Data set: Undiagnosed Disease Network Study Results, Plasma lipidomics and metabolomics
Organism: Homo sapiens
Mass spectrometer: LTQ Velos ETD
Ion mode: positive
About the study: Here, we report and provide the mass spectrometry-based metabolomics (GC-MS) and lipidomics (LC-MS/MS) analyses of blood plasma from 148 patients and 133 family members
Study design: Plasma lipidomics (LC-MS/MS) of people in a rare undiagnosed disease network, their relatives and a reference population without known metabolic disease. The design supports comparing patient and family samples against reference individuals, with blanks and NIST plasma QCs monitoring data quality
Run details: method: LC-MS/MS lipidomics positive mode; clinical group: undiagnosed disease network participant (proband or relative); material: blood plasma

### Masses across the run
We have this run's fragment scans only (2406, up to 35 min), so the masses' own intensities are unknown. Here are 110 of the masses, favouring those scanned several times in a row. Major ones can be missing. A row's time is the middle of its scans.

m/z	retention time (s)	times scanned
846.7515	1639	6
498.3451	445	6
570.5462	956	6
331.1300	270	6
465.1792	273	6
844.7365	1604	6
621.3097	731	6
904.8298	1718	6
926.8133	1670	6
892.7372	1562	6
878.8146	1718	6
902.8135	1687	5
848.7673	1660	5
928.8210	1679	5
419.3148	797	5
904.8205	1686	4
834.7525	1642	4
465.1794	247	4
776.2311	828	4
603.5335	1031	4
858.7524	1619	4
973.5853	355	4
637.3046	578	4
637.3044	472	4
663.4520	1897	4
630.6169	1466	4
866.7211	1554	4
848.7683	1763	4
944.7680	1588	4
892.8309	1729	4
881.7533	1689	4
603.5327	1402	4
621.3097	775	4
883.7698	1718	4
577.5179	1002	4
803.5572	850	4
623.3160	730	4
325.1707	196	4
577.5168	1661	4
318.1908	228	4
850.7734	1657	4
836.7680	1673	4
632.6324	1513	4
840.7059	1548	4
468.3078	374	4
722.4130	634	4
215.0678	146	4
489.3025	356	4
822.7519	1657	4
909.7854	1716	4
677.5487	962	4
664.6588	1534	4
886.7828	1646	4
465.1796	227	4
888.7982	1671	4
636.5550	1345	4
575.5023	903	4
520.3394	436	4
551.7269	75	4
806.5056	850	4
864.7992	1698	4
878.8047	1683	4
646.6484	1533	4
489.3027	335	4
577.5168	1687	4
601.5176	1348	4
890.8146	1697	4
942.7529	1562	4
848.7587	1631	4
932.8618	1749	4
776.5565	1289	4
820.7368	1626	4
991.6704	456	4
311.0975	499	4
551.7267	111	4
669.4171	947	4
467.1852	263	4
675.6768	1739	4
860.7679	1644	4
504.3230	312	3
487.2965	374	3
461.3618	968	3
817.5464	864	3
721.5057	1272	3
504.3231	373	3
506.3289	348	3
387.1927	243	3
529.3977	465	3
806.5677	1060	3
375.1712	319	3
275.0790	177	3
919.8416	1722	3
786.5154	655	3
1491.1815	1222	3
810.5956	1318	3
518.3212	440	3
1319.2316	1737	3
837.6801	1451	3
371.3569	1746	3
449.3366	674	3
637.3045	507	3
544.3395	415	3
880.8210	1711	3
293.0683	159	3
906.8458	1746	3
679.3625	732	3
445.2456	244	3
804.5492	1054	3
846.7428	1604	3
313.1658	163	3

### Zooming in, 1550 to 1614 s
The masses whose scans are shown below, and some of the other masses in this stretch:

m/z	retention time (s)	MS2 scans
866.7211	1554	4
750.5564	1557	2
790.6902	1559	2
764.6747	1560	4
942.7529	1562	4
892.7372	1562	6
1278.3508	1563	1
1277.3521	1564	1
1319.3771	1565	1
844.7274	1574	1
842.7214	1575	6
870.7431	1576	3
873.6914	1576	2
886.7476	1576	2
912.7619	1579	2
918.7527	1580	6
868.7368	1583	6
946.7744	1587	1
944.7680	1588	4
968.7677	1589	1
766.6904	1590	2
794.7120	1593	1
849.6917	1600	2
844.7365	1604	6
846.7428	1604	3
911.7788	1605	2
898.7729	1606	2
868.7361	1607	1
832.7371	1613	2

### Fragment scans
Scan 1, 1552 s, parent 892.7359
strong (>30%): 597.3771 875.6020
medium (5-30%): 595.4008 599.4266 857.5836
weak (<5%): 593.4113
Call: Best ion formula, uncertain: C57H98NO6+. Much of the strong signal is not assigned to this ion.

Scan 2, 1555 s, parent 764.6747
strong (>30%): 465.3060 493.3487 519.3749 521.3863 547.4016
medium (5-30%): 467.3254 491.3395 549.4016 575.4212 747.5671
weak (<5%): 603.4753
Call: The ion is C47H90NO6+. A better scan would help confirm this. Much of the strong signal is not assigned to this ion.

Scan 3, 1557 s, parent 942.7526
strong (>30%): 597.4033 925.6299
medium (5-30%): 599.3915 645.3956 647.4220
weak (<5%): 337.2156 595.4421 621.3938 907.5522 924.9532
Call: Best ion formula, uncertain: C61H100NO6+. (p = 0.73).
Peak formulas, by exact mass:
- 597.4033 = C36H55NO6+•

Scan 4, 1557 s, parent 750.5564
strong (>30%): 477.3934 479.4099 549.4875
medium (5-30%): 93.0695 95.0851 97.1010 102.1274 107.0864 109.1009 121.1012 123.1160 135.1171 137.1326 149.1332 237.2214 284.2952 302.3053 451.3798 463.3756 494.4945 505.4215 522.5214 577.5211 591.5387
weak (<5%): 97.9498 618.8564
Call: By mass alone: 137.1326 C10H17+, 135.1171 C10H15+, 121.1012 C9H13+, 109.1009 C8H13+, 102.1274 C6H16N+, 97.1010 C7H13+, 95.0851 C7H11+, 93.0695 C7H9+.

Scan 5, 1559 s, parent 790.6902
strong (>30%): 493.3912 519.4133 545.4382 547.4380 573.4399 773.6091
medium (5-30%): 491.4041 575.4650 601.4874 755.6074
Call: Best ion formula, uncertain: C49H92NO6+. A better scan would help confirm this. Much of the strong signal is not assigned to this ion.

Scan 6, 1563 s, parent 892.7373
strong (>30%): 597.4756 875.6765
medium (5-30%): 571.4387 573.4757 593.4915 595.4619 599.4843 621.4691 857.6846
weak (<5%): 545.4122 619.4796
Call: The ion is C57H98NO6+. A better scan would help confirm this.

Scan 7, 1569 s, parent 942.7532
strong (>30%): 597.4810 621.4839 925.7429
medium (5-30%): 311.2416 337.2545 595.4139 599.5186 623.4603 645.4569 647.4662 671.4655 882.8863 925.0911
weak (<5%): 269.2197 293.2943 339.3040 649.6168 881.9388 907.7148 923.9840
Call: Best ion formula, uncertain: C61H100NO6+.

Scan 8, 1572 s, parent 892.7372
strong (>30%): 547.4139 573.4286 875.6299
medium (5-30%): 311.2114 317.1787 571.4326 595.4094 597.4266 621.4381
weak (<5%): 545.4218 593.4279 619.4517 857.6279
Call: Best ion formula, uncertain: C57H98NO6+. (p = 0.70).
Peak formulas, by exact mass:
- 547.4139 = C37H55O3+
- 621.4381 = C39H59NO5+•

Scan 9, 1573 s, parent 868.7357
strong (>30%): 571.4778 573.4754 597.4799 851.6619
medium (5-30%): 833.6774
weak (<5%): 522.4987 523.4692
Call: The ion is C55H98NO6+.

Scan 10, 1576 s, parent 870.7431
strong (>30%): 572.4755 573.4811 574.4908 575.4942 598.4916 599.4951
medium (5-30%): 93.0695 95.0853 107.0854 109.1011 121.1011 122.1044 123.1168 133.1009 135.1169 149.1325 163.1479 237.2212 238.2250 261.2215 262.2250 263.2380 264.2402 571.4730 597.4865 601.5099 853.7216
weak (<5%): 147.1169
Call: Best ion formula, uncertain: C55H98NO6+. What was isolated is the M+2 isotope of that ion.

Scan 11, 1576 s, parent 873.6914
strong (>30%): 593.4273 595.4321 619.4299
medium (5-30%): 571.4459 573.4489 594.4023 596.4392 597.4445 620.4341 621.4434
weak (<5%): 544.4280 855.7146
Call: The ion is C55H94NaO6+. A better scan would help confirm this.

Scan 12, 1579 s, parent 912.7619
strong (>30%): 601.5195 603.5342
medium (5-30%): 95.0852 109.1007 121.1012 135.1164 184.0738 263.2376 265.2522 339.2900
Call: Best ion formula, uncertain: C57H102NO7+.
Peak formulas, by exact mass:
- 95.0852 = C7H11+
- 109.1007 = C8H13+
- 121.1012 = C9H13+
- 135.1164 = C10H15+
- 263.2376 = C18H31O+
- 265.2522 = C18H33O+
- 339.2900 = C21H39O3+
- 601.5195 = C39H69O4+
- 603.5342 = C39H71O4+

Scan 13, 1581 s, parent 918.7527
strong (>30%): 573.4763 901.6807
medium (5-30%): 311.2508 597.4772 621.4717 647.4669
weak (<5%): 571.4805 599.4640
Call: The ion is C59H100NO6+. A better scan would help confirm this. (p = 0.95).
Peak formulas, by exact mass:
- 573.4763 = C36H63NO4+•
- 597.4772 = C38H63NO4+•
- 599.4640 = C38H63O5+
- 647.4669 = C42H63O5+

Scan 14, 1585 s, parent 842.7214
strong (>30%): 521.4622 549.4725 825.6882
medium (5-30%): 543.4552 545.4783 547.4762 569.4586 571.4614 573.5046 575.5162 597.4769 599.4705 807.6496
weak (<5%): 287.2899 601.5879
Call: The ion is C53H96NO6+.

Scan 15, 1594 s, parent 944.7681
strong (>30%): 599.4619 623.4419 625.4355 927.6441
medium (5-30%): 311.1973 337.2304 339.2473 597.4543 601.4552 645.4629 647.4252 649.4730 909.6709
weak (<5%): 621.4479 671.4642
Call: The ion is C61H102NO6+. A better scan would help confirm this.

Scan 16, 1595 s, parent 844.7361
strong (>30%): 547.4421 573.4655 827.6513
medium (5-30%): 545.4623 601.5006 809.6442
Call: Best ion formula, uncertain: C53H98NO6+. Much of the strong signal is not assigned to this ion.

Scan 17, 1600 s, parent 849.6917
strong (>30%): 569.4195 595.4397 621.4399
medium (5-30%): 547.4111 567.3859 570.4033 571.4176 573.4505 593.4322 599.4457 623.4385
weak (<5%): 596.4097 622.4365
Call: The ion is C53H94NaO6+. A better scan would help confirm this.

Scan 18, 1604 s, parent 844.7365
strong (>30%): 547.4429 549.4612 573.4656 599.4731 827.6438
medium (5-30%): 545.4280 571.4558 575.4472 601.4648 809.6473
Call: The ion is C53H98NO6+. A better scan would help confirm this. Much of the strong signal is not assigned to this ion.

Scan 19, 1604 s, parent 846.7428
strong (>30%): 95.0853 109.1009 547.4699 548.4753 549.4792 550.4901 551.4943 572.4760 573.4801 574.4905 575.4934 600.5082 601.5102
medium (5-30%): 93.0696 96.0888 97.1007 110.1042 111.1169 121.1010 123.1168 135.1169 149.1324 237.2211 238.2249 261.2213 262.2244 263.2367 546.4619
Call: The ion is C53H98NO6+. What was isolated is the M+2 isotope of that ion.

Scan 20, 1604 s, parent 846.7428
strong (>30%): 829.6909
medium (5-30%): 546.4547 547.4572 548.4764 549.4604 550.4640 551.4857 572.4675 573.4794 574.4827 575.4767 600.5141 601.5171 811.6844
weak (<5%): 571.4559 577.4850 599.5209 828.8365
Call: The ion is C53H98NO6+. What was isolated is the M+2 isotope of that ion.

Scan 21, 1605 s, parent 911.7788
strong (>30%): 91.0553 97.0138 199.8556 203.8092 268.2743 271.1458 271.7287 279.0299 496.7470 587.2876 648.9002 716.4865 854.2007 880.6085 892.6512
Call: Best ion formula, uncertain: C57H103N2O6+. Another ion of the same compound would help confirm this.

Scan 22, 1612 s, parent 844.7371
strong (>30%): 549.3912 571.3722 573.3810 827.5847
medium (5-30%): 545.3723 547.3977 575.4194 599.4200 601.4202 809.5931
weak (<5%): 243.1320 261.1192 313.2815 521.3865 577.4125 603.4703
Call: Best ion formula, uncertain: C53H98NO6+. Much of the strong signal is not assigned to this ion.

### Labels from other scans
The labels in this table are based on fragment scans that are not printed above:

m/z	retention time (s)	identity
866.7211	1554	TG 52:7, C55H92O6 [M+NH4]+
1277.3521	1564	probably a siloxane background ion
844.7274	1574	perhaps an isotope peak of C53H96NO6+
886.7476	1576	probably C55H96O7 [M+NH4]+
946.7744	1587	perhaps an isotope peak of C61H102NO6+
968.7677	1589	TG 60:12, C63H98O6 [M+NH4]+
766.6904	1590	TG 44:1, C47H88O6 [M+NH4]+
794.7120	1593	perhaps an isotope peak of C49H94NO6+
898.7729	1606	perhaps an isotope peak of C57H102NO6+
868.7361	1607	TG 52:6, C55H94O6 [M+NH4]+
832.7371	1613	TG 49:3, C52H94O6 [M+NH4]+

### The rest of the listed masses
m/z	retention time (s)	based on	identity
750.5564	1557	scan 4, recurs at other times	unassigned (perhaps background, or a peak's tail)
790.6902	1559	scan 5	tentatively C49H92NO6+ (the spectrum may be mixed)
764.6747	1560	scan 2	probably C47H90NO6+ (the spectrum may be mixed)
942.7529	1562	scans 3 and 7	tentatively C61H100NO6+
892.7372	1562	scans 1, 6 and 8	tentatively C57H98NO6+ (the spectrum may be mixed)
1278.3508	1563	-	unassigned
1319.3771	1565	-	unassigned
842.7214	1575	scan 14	probably C53H96NO6+
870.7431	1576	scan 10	perhaps an isotope peak of C55H98NO6+
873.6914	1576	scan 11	probably C55H94NaO6+
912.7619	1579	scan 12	tentatively C57H102NO7+
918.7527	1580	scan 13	probably C59H100NO6+
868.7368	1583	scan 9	probably C55H98NO6+
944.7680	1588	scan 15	probably C61H102NO6+
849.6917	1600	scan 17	probably C53H94NaO6+
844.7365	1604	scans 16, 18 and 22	tentatively C53H98NO6+ (the spectrum may be mixed)
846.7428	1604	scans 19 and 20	perhaps an isotope peak of C53H98NO6+
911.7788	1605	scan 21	tentatively C57H103N2O6+